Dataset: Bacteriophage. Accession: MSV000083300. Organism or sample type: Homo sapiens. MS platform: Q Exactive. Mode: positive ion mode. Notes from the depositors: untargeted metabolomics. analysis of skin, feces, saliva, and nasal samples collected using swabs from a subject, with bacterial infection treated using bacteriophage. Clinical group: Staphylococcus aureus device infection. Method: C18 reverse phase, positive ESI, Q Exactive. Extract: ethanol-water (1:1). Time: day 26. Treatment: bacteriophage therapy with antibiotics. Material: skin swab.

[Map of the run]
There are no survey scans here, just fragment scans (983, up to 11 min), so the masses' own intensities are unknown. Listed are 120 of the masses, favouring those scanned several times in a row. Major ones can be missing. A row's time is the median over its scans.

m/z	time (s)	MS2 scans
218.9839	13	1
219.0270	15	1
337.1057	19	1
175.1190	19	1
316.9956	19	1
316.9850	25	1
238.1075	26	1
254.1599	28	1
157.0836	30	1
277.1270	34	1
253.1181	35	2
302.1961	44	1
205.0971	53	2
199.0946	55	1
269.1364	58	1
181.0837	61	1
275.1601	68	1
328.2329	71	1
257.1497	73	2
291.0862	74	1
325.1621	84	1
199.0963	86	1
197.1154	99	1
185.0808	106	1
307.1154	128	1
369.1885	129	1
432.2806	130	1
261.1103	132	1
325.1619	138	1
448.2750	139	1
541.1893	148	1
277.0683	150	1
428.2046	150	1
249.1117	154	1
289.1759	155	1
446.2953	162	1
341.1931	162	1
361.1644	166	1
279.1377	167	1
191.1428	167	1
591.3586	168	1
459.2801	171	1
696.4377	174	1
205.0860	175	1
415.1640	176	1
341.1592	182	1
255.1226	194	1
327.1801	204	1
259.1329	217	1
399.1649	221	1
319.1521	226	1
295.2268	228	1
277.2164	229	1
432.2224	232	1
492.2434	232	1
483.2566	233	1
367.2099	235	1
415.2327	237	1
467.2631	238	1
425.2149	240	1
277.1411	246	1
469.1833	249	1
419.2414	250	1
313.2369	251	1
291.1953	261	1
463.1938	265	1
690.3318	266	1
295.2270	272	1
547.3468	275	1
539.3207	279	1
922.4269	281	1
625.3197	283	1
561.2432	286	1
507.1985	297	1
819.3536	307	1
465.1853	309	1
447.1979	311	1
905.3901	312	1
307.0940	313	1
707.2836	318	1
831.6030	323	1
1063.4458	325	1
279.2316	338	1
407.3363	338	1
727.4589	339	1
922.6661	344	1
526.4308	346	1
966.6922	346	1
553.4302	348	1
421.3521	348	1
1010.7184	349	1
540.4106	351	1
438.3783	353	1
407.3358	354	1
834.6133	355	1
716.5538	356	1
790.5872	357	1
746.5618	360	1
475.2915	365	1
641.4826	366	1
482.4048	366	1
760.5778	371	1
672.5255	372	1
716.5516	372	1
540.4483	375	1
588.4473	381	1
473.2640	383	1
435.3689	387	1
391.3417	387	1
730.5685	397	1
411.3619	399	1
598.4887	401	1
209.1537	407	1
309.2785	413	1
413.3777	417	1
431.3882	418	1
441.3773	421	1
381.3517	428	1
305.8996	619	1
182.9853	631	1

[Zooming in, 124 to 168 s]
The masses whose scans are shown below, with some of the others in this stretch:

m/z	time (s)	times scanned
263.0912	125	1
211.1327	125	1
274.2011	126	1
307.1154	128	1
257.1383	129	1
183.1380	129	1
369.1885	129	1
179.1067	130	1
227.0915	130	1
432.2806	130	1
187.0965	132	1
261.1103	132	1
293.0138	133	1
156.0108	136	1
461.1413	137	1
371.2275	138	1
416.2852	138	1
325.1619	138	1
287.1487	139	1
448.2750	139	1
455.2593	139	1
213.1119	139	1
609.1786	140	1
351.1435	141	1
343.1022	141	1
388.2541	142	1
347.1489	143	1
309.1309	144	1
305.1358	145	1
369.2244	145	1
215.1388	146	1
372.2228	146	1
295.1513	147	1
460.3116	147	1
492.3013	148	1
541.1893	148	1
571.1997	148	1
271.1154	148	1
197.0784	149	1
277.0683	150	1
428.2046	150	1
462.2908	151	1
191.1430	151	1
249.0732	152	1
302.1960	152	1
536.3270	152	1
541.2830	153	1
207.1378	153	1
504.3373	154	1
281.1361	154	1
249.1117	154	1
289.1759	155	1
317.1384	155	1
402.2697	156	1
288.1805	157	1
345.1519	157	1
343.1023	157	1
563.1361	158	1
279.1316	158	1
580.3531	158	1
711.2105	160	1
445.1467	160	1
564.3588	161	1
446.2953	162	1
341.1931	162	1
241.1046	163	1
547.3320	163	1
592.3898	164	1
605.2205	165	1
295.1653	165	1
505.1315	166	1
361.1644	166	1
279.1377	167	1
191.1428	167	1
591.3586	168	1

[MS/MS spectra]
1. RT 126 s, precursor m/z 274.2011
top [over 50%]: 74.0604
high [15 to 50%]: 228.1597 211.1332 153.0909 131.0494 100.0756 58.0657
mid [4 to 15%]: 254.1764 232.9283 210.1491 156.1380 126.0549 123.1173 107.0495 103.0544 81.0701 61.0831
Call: Level 4: C14H28NO4+.
Peaks: 58.0657 C3H8N+; 74.0604 C3H8NO+; 81.0701 C6H9+; 100.0756 C5H10NO+; 103.0544 C8H7+; 107.0495 C7H7O+; 123.1173 C9H15+; 126.0549 C6H8NO2+; 131.0494 C9H7O+; 156.1380 C9H18NO+; 210.1491 C12H20NO2+; 211.1332 C12H19O3+; 228.1597 C12H22NO3+ loss of C2H6O

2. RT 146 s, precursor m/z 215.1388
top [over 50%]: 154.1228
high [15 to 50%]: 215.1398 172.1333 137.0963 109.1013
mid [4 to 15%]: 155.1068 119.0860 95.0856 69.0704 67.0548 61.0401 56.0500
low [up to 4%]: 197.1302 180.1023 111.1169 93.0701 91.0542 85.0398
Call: [M+H]+ of C10H18N2O3, probably Dethiobiotin, CC1NC(=O)NC1CCCCCC(=O)O.
Peaks: 56.0500 C3H6N+; 67.0548 C5H7+; 69.0704 C5H9+; 95.0856 C7H11+; 109.1013 C8H13+; 119.0860 C9H11+; 137.0963 C9H13O+ loss of CH6N2O2; 154.1228 C9H16NO+ loss of CH3NO2; 155.1068 C9H15O2+ loss of CH4N2O; 172.1333 C9H18NO2+ loss of HNCO; 215.1398 precursor
Structure candidates for C10H18N2O3 [M+H]+, most likely first: Dethiobiotin, CC1NC(=O)NC1CCCCCC(=O)O, p=77%; not listed, p=23%

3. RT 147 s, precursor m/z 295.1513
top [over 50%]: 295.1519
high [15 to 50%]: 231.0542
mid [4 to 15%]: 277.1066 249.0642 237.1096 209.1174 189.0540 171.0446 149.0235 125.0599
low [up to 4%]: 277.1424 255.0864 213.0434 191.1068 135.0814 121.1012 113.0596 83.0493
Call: Composition C14H24NaO5+; not identified further. Another ion of the same compound would help confirm this.

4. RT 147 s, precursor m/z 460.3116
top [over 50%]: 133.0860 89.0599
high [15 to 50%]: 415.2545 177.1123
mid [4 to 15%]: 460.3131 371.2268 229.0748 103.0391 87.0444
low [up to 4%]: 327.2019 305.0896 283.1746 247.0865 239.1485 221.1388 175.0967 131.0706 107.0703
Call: [M+NH4]+ of C20H42O10; best candidate, uncertain: PEG-10EO, CCOCCOCCOCCOCCOCCOCCOCCOCCOCCO. Class: Organooxygen compounds.
Peaks: 87.0444 C4H7O2+; 89.0599 C4H9O2+; 103.0391 C4H7O3+; 133.0860 C6H13O3+; 177.1123 C8H17O4+; 371.2268 C16H35O9+ loss of C4H11NO; 415.2545 C18H39O10+ loss of C2H7N; 460.3131 precursor
Structure candidates for C20H42O10 [M+NH4]+, most likely first: PEG-10EO, CCOCCOCCOCCOCCOCCOCCOCCOCCOCCO, p=54%; not listed, p=46%

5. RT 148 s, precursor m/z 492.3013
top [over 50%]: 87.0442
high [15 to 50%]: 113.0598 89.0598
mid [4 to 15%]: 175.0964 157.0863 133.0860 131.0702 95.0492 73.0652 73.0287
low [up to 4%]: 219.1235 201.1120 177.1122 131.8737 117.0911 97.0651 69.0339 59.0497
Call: [M+NH4]+ of C20H42O12; a weak lead is OCCOCCOCCOCCOCCOOCCOCCOCCOCCOCCO or something close to it. Class: Organooxygen compounds.
Peaks: 73.0287 C3H5O2+; 73.0652 C4H9O+; 87.0442 C4H7O2+; 89.0598 C4H9O2+; 95.0492 C6H7O+; 113.0598 C6H9O2+; 131.0702 C6H11O3+; 133.0860 C6H13O3+; 157.0863 C8H13O3+; 175.0964 C8H15O4+
Structure candidates for C20H42O12 [M+NH4]+, most likely first: OCCOCCOCCOCCOCCOOCCOCCOCCOCCOCCO, p=20%; not listed, p=80%

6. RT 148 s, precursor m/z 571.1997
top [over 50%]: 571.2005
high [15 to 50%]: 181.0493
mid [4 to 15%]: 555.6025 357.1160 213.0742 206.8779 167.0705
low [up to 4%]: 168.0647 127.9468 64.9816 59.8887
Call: Ion C24H36NaO14+, likely [M+Na]+ of C24H36O14; structure open.
Peaks: 167.0705 C9H11O3+; 181.0493 C9H9O4+; 213.0742 C8H14NaO5+; 357.1160 C14H22NaO9+; 571.2005 precursor

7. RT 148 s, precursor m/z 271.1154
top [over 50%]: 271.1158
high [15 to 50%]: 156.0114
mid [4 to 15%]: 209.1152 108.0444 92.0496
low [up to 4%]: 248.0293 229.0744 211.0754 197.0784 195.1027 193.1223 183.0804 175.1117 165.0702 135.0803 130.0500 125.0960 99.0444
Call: Best ion formula, uncertain: C11H20NaO6+. The call may need more than this one scan.

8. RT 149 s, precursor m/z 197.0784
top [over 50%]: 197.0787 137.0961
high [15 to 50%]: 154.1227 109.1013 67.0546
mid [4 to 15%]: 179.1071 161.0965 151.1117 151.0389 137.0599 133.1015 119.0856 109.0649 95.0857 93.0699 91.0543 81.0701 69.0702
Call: Best ion formula, uncertain: C8H14NaO4+.

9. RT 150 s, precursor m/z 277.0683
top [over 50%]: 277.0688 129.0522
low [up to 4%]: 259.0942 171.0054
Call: [M+Na]+ of C12H14O6; best candidate, uncertain: 2-[2-(2-hydroxyethoxy)ethoxycarbonyl]benzoic acid, O=C(O)c1ccccc1C(=O)OCCOCCO. Class: Benzene and substituted derivatives.
Peaks: 129.0522 C4H10NaO3+; 277.0688 precursor
Structure candidates for C12H14O6 [M+Na]+, most likely first: 2-[2-(2-hydroxyethoxy)ethoxycarbonyl]benzoic acid, O=C(O)c1ccccc1C(=O)OCCOCCO, p=56%; not listed, p=44%

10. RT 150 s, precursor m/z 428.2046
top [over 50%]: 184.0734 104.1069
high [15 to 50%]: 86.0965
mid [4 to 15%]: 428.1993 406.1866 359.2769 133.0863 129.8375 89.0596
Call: Likely the lipid LPC 9:1;O2 (C17H34NO9P, [M+H]+).
Peaks: 86.0965 C5H12N+; 89.0596 C4H9O2+; 104.1069 C5H14NO+; 133.0863 C6H13O3+; 184.0734 C5H15NO4P+

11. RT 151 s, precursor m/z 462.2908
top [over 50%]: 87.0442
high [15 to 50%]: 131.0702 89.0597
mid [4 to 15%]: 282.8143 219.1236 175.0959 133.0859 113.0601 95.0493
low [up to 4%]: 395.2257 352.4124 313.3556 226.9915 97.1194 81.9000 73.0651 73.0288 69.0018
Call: Ion C19H44NO11+, likely [M+NH4]+ of C19H40O11; structure open. Class: Organooxygen compounds.
Peaks: 87.0442 C4H7O2+; 89.0597 C4H9O2+; 95.0493 C6H7O+; 113.0601 C6H9O2+; 131.0702 C6H11O3+; 133.0859 C6H13O3+; 175.0959 C8H15O4+; 219.1236 C10H19O5+
Structure candidates for C19H40O11 [M+NH4]+, most likely first: COC(O)COCCOCCOCCOCCOCCOCCOCCOCCO, p=18%; OCCOCCOCCOCCOCCOCCOCCOCCOCCOCO, p=5%; not listed, p=77%

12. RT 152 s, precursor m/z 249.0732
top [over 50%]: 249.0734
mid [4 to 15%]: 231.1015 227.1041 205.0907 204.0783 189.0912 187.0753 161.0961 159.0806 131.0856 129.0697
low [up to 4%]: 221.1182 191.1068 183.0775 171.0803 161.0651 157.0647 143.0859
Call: Best ion formula, uncertain: C11H14NaO5+. Another ion of the same compound would help confirm this.

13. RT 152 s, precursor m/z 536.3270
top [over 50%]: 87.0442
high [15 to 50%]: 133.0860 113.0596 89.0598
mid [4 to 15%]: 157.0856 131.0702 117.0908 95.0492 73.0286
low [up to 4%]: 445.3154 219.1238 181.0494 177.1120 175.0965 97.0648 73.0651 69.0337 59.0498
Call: Ion C22H50NO13+, likely [M+NH4]+ of C22H46O13; structure open.
Peaks: 73.0286 C3H5O2+; 87.0442 C4H7O2+; 89.0598 C4H9O2+; 95.0492 C6H7O+; 113.0596 C6H9O2+; 117.0908 C6H13O2+; 131.0702 C6H11O3+; 133.0860 C6H13O3+; 157.0856 C8H13O3+

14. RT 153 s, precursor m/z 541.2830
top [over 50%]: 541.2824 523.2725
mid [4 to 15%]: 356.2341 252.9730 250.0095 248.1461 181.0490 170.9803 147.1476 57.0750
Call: Elutes with scan 13, and together they fit one molecule, C22H46O13, as [M+NH4]+ there and [M+Na]+ here. The ion is then C22H46NaO13+.
Peaks: 181.0490 C9H9O4+; 523.2725 C22H44NaO12+ loss of H2O; 541.2824 precursor

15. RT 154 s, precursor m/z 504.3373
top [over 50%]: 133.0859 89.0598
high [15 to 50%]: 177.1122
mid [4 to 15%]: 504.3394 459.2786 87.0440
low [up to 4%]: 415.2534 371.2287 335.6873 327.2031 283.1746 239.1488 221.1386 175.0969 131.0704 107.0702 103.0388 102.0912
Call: [M+NH4]+ of C22H46O11; best candidate, uncertain: CCOCCOCCOCCOCCOCCOCCOCCOCCOCCOCCO. Class: Organooxygen compounds.
Peaks: 87.0440 C4H7O2+; 89.0598 C4H9O2+; 133.0859 C6H13O3+; 177.1122 C8H17O4+; 504.3394 precursor
Structure candidates for C22H46O11 [M+NH4]+, most likely first: CCOCCOCCOCCOCCOCCOCCOCCOCCOCCOCCO, p=64%; OCCOCCOCCOCCOCCCCOCCOCCOCCOCCOCCO, p=3%; not listed, p=33%

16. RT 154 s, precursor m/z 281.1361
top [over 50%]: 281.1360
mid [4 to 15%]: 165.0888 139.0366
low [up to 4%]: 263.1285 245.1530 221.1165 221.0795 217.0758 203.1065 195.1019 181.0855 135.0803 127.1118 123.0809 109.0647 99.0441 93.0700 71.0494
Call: Ion C13H22NaO5+, likely [M+Na]+ of C13H22O5; structure open.
Peaks: 71.0494 C4H7O+; 93.0700 C7H9+; 99.0441 C5H7O2+; 109.0647 C7H9O+; 123.0809 C8H11O+; 127.1118 C8H15O+; 135.0803 C9H11O+; 139.0366 C5H8NaO3+; 165.0888 C8H14NaO2+; 181.0855 C10H13O3+; 195.1019 C11H15O3+; 203.1065 C13H15O2+; 221.1165 C13H17O3+; 281.1360 precursor

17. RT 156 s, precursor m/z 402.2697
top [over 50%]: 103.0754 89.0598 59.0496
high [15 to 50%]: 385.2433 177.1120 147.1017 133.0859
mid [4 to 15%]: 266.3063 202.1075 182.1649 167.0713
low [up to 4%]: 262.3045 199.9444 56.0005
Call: [M+NH4]+ of C17H36O9; best candidate, uncertain: COCCOCCOCCOCCOCCOCCOCCOCCO. Class: Organooxygen compounds.
Peaks: 59.0496 C3H7O+; 89.0598 C4H9O2+; 103.0754 C5H11O2+; 133.0859 C6H13O3+; 147.1017 C7H15O3+; 167.0713 C9H11O3+; 177.1120 C8H17O4+; 202.1075 C9H16NO4+; 385.2433 C17H37O9+ loss of NH3
Structure candidates for C17H36O9 [M+NH4]+, most likely first: COCCOCCOCCOCCOCCOCCOCCOCCO, p=70%; not listed, p=30%

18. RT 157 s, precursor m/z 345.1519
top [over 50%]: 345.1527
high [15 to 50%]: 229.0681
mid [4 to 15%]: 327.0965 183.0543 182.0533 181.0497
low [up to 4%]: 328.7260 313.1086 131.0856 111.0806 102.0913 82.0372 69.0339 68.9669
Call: Best ion formula, uncertain: C14H26NaO8+.
Peaks: 69.0339 C4H5O+; 111.0806 C7H11O+; 131.0856 C10H11+; 181.0497 C9H9O4+; 229.0681 C8H14NaO6+; 345.1527 precursor

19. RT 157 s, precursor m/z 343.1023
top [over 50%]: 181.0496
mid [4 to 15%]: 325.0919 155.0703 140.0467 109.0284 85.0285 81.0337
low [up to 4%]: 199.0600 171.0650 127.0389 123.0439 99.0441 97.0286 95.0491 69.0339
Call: [M+H-H2O]+ of C15H20O10; a weak lead is COc1cc(C(=O)OCC2OC(O)C(O)C(O)C2O)cc(OC)c1O or something close to it. Class: Tannins.
Peaks: 81.0337 C5H5O+; 85.0285 C4H5O2+; 109.0284 C6H5O2+; 155.0703 C8H11O3+; 181.0496 C9H9O4+; 325.0919 C15H17O8+ loss of H2O

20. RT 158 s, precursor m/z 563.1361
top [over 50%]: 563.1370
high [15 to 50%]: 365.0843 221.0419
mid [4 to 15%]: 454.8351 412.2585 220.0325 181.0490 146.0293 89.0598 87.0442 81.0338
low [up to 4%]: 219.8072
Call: [M+Na]+ of C24H28O14; a weak lead is COc1cc(C(=O)OCC2OC(Oc3c(OC)cc(C(=O)O)cc3OC)C(O)C(O)C2O)cc(OC)c1O or something close to it. Class: Tannins.
Peaks: 81.0338 C5H5O+; 87.0442 C4H7O2+; 89.0598 C4H9O2+; 181.0490 C9H9O4+; 221.0419 C9H10NaO5+; 365.0843 C15H18NaO9+; 563.1370 precursor
Structure candidates for C24H28O14 [M+Na]+, most likely first: COc1cc(C(=O)OCC2OC(Oc3c(OC)cc(C(=O)O)cc3OC)C(O)C(O)C2O)cc(OC)c1O, p=32%; COc1cc(C(=O)OCC2OC(OC(=O)c3cc(OC)c(O)c(OC)c3)C(O)C(O)C2O)cc(OC)c1O, p=21%; not listed, p=47%

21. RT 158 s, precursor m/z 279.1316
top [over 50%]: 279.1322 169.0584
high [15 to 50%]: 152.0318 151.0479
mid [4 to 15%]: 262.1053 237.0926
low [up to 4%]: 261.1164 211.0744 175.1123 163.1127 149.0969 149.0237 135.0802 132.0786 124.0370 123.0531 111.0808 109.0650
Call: Ion C12H20N2NaO4+, likely [M+Na]+ of C12H20N2O4; structure open. Class: Carboxylic acids and derivatives.
Peaks: 111.0808 C7H11O+; 151.0479 C5H8N2NaO2+; 152.0318 C5H7NNaO3+; 169.0584 C5H10N2NaO3+; 262.1053 C12H17NNaO4+ loss of NH3; 279.1322 precursor

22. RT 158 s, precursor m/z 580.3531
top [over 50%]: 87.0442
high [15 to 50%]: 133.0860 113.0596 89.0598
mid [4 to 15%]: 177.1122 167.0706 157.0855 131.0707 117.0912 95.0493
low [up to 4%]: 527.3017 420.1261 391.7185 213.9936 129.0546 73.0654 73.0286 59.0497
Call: Best ion formula, uncertain: C24H54NO14+. Class: Organooxygen compounds.
Peaks: 87.0442 C4H7O2+; 89.0598 C4H9O2+; 95.0493 C6H7O+; 113.0596 C6H9O2+; 117.0912 C6H13O2+; 131.0707 C6H11O3+; 133.0860 C6H13O3+; 157.0855 C8H13O3+; 167.0706 C9H11O3+; 177.1122 C8H17O4+
Structure candidates for C24H50O14 [M+NH4]+, most likely first: OCCOCCOCCOCCOCCOCCOCCOCCOCCOCCOCCOCCOO, p=20%; OCCOCCOCCOCCOCCOCCOOCCOCCOCCOCCOCCOCCO, p=4%; not listed, p=76%

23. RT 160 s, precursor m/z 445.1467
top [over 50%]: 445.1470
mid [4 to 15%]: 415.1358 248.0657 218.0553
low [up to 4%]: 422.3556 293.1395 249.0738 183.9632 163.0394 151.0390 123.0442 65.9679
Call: [M+Na]+ of C21H26O9; a weak lead is COc1cc(C(O)C(CO)Oc2c(OC)cc(C(=O)CCO)cc2OC)ccc1O or something close to it.
Peaks: 123.0442 C7H7O2+; 151.0390 C8H7O3+; 163.0394 C9H7O3+; 218.0553 C10H11NaO4+•; 248.0657 C11H13NaO5+•; 249.0738 C11H14NaO5+; 415.1358 C20H24NaO8+ loss of CH2O; 445.1470 precursor
Structure candidates for C21H26O9 [M+Na]+, most likely first: COc1cc(C(O)C(CO)Oc2c(OC)cc(C(=O)CCO)cc2OC)ccc1O, p=32%; not listed, p=68%

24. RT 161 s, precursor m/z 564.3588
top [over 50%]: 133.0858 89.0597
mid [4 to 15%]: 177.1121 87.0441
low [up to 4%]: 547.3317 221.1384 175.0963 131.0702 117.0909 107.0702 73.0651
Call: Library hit: dodecaethylene glycol; C24H50O13; [M+NH4]+; OCCOCCOCCOCCOCCOCCOCCOCCOCCOCCOCCOCCO. Belongs to Organooxygen compounds.
Peaks: 73.0651 C4H9O+; 87.0441 C4H7O2+; 89.0597 C4H9O2+; 117.0909 C6H13O2+; 131.0702 C6H11O3+; 133.0858 C6H13O3+; 175.0963 C8H15O4+; 177.1121 C8H17O4+; 221.1384 C10H21O5+; 547.3317 C24H51O13+ loss of NH3

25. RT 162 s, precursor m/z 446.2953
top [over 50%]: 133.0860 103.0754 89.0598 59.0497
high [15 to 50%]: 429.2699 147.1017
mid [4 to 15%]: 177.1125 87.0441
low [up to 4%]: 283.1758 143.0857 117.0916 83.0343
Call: [M+NH4]+ of C19H40O10, probably nonaethylene glycol monomethyl ether, COCCOCCOCCOCCOCCOCCOCCOCCOCCO.
Peaks: 59.0497 C3H7O+; 87.0441 C4H7O2+; 89.0598 C4H9O2+; 103.0754 C5H11O2+; 133.0860 C6H13O3+; 147.1017 C7H15O3+; 177.1125 C8H17O4+; 429.2699 C19H41O10+ loss of NH3
Structure candidates for C19H40O10 [M+NH4]+, most likely first: nonaethylene glycol monomethyl ether, COCCOCCOCCOCCOCCOCCOCCOCCOCCO, p=74%; not listed, p=26%

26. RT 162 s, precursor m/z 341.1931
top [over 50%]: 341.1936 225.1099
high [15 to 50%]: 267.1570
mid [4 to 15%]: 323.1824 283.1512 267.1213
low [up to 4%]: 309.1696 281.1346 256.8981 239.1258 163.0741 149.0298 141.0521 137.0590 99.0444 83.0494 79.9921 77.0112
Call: Ion C16H30NaO6+, likely [M+Na]+ of C16H30O6; structure open.
Peaks: 225.1099 C10H18NaO4+; 239.1258 C11H20NaO4+; 267.1213 C12H20NaO5+ loss of C4H10O; 267.1570 C13H24NaO4+ loss of C3H6O2; 283.1512 C13H24NaO5+ loss of C3H6O; 323.1824 C16H28NaO5+ loss of H2O; 341.1936 precursor

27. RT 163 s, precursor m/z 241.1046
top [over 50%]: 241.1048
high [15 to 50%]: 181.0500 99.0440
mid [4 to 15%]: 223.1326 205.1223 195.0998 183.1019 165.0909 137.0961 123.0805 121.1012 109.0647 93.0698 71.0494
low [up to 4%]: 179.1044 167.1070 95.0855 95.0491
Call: Ion C10H18NaO5+, likely [M+Na]+ of C10H18O5; structure open.
Peaks: 71.0494 C4H7O+; 93.0698 C7H9+; 95.0491 C6H7O+; 95.0855 C7H11+; 99.0440 C5H7O2+; 109.0647 C7H9O+; 121.1012 C9H13+; 123.0805 C8H11O+; 137.0961 C9H13O+; 165.0909 C10H13O2+; 167.1070 C10H15O2+; 179.1044 C9H16NaO2+ loss of CH2O3; 183.1019 C10H15O3+; 195.0998 C9H16NaO3+ loss of CH2O2; 241.1048 precursor

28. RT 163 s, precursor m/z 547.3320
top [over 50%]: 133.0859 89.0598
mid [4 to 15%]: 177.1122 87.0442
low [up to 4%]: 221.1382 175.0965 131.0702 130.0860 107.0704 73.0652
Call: Comes out with scan 24, and the two masses fit one molecule, C24H50O13, as [M+NH4]+ there and [M+H]+ here. [M+H]+ of C24H50O13; best candidate, uncertain: dodecaethylene glycol, OCCOCCOCCOCCOCCOCCOCCOCCOCCOCCOCCOCCO. Class: Organooxygen compounds.
Peaks: 87.0442 C4H7O2+; 89.0598 C4H9O2+; 133.0859 C6H13O3+; 177.1122 C8H17O4+
Structure candidates for C24H50O13 [M+H]+, most likely first: dodecaethylene glycol, OCCOCCOCCOCCOCCOCCOCCOCCOCCOCCOCCOCCO, p=60%; not listed, p=40%

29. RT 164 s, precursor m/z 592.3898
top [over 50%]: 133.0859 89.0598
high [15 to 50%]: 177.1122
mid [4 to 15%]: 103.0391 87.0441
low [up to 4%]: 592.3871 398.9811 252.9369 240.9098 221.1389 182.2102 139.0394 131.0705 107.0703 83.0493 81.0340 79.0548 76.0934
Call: Ion C26H58NO13+, likely [M+NH4]+ of C26H54O13; structure open. Class: Organooxygen compounds.
Peaks: 87.0441 C4H7O2+; 89.0598 C4H9O2+; 103.0391 C4H7O3+; 133.0859 C6H13O3+; 177.1122 C8H17O4+; 592.3871 precursor
Structure candidates for C26H54O13 [M+NH4]+, most likely first: CCOCCOCCOCCOCCOCCOCCOCCOCCOCCOCCOCCOCCO, p=43%; OCCOCCOCCOCCOCCOCCCCOCCOCCOCCOCCOCCOCCO, p=5%; not listed, p=52%

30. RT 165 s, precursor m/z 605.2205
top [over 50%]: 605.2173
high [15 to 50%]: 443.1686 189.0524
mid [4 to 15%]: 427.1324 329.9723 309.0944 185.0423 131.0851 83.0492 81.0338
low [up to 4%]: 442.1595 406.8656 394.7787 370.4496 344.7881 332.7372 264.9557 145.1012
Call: Composition C28H38NaO13+; not identified further.
Peaks: 81.0338 C5H5O+; 83.0492 C5H7O+; 131.0851 C10H11+; 145.1012 C11H13+; 185.0423 C6H10NaO5+; 189.0524 C9H10NaO3+; 309.0944 C13H18NaO7+; 443.1686 C22H28NaO8+; 605.2173 precursor
Structure candidates for C28H38O13 [M+Na]+, most likely first: 5,5'-Dimethoxylariciresinol 4-O-glucoside, COc1cc(CC2COC(c3cc(OC)c(OC4OC(CO)C(O)C(O)C4O)c(OC)c3)C2CO)cc(OC)c1O, p=34%; Tortoside B (Manglieside E), COc1cc(C2OCC(Cc3cc(OC)c(OC4OC(CO)C(O)C(O)C4O)c(OC)c3)C2CO)cc(OC)c1O, p=25%; COc1cc(C2c3cc(OC)c(OC)c(O)c3CC(CO)C2CO)cc(OC)c1OC1OC(CO)C(O)C(O)C1O, p=4%; not listed, p=37%

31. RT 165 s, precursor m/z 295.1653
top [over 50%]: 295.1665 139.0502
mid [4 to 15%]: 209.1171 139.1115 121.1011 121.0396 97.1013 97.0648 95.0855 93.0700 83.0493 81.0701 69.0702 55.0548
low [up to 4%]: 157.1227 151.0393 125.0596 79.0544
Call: Ion C15H23N2O4+, likely [M+H]+ of C15H22N2O4; structure open. A better scan would help confirm this.
Peaks: 55.0548 C4H7+; 69.0702 C5H9+; 81.0701 C6H9+; 83.0493 C5H7O+; 93.0700 C7H9+; 95.0855 C7H11+; 97.0648 C6H9O+; 97.1013 C7H13+; 121.0396 C6H5N2O+; 121.1011 C9H13+; 139.0502 C6H7N2O2+; 139.1115 C9H15O+; 209.1171 C12H17O3+ loss of C3H6N2O; 295.1665 precursor

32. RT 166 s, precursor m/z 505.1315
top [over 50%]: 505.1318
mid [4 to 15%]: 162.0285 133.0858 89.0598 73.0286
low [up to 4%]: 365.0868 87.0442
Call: [M+Na]+ of C22H26O12; a weak lead is COc1cc(OC2OC(COC(=O)c3cc(OC)c(O)c(OC)c3)C(O)C(O)C2O)ccc1O or something close to it.
Peaks: 73.0286 C3H5O2+; 87.0442 C4H7O2+; 89.0598 C4H9O2+; 133.0858 C6H13O3+; 162.0285 C7H7NaO3+•; 365.0868 C17H17O9+; 505.1318 precursor
Structure candidates for C22H26O12 [M+Na]+, most likely first: COc1cc(OC2OC(COC(=O)c3cc(OC)c(O)c(OC)c3)C(O)C(O)C2O)ccc1O, p=12%; 4-Hydroxy-2-methoxyphenol 1-O-(6-O-syringoyl)glucoside, COc1cc(O)ccc1OC1OC(COC(=O)c2cc(OC)c(O)c(OC)c2)C(O)C(O)C1O, p=5%; not listed, p=83%

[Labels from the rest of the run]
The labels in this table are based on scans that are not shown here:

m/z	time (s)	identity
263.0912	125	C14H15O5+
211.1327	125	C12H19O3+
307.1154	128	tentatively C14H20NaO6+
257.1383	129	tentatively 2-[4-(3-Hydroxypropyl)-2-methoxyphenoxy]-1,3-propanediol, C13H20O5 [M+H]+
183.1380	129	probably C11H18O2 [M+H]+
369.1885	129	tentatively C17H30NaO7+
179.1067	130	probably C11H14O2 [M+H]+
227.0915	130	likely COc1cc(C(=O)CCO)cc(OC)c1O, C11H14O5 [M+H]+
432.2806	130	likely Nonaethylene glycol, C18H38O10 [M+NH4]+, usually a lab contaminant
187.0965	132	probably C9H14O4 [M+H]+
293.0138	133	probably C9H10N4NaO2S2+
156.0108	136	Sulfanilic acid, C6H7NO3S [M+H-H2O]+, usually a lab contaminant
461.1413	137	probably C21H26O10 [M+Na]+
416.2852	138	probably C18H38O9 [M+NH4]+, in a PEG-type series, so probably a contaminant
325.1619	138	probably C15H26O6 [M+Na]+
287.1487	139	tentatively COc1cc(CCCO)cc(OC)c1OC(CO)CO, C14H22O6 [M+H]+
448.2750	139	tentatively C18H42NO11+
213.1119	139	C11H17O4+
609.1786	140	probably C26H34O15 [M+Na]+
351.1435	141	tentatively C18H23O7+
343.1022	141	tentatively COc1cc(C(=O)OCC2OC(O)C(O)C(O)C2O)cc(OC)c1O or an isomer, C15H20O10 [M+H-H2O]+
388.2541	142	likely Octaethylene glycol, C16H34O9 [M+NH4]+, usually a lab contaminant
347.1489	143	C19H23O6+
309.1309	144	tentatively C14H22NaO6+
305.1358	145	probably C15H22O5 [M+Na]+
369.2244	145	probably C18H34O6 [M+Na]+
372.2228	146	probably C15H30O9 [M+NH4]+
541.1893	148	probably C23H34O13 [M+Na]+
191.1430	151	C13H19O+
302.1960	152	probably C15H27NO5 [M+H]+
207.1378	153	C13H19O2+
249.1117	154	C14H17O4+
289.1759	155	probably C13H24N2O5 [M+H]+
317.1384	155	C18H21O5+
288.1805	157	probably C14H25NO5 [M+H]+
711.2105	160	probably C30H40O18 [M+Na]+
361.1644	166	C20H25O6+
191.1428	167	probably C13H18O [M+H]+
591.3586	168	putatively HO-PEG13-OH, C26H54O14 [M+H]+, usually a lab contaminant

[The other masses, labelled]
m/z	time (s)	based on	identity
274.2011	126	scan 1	C14H28NO4+
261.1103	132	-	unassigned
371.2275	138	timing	probably [M+H]+ of the molecule that gives 388.2541 (likely Octaethylene glycol), usually a lab contaminant
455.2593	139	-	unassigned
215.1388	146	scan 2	likely Dethiobiotin, C10H18N2O3 [M+H]+
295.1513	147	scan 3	probably C14H24NaO5+
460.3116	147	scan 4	tentatively PEG-10EO, C20H42O10 [M+NH4]+, usually a lab contaminant
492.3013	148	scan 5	tentatively OCCOCCOCCOCCOCCOOCCOCCOCCOCCOCCO or an isomer, C20H42O12 [M+NH4]+, usually a lab contaminant
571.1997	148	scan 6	probably C24H36O14 [M+Na]+
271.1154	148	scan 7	tentatively C11H20NaO6+
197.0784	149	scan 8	tentatively C8H14NaO4+
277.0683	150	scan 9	tentatively 2-[2-(2-hydroxyethoxy)ethoxycarbonyl]benzoic acid, C12H14O6 [M+Na]+, usually a lab contaminant
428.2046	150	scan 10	likely LPC 9:1;O2, C17H34NO9P [M+H]+
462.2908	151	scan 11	probably C19H40O11 [M+NH4]+
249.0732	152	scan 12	tentatively C11H14NaO5+
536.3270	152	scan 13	probably C22H46O13 [M+NH4]+
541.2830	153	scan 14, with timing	probably [M+Na]+ of the molecule that gives 536.3270 (C22H46O13)
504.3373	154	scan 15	tentatively CCOCCOCCOCCOCCOCCOCCOCCOCCOCCOCCO, C22H46O11 [M+NH4]+, usually a lab contaminant
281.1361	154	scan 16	probably C13H22O5 [M+Na]+
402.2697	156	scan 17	tentatively COCCOCCOCCOCCOCCOCCOCCOCCO, C17H36O9 [M+NH4]+, usually a lab contaminant
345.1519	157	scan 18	tentatively C14H26NaO8+
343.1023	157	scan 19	tentatively COc1cc(C(=O)OCC2OC(O)C(O)C(O)C2O)cc(OC)c1O or an isomer, C15H20O10 [M+H-H2O]+
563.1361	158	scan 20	tentatively COc1cc(C(=O)OCC2OC(Oc3c(OC)cc(C(=O)O)cc3OC)C(O)C(O)C2O)cc(OC)c1O or an isomer, C24H28O14 [M+Na]+
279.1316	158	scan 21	probably C12H20N2O4 [M+Na]+
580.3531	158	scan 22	tentatively C24H54NO14+
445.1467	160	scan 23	tentatively COc1cc(C(O)C(CO)Oc2c(OC)cc(C(=O)CCO)cc2OC)ccc1O or an isomer, C21H26O9 [M+Na]+
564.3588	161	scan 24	putatively dodecaethylene glycol, C24H50O13 [M+NH4]+, usually a lab contaminant
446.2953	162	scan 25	likely nonaethylene glycol monomethyl ether, C19H40O10 [M+NH4]+, usually a lab contaminant
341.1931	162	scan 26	probably C16H30O6 [M+Na]+
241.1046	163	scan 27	probably C10H18O5 [M+Na]+
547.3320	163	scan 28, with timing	probably [M+H]+ of the molecule that gives 564.3588 (putatively dodecaethylene glycol), usually a lab contaminant
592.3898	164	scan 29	probably C26H54O13 [M+NH4]+, in a PEG-type series, so probably a contaminant
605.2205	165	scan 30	C28H38NaO13+
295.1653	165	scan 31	probably C15H22N2O4 [M+H]+
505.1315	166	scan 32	tentatively COc1cc(OC2OC(COC(=O)c3cc(OC)c(O)c(OC)c3)C(O)C(O)C2O)ccc1O or an isomer, C22H26O12 [M+Na]+
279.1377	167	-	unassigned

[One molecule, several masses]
- At 142 s, 2 masses probably come from one molecule, likely Octaethylene glycol (C16H34O9), usually a lab contaminant: 388.2541 [M+NH4]+ and 371.2275 [M+H]+.
- At 152 s, 2 masses probably come from one molecule, C22H46O13: 536.3270 [M+NH4]+ and 541.2830 [M+Na]+.
- At 161 s, 2 masses probably come from one molecule, putatively dodecaethylene glycol (C24H50O13), usually a lab contaminant: 564.3588 [M+NH4]+ and 547.3320 [M+H]+.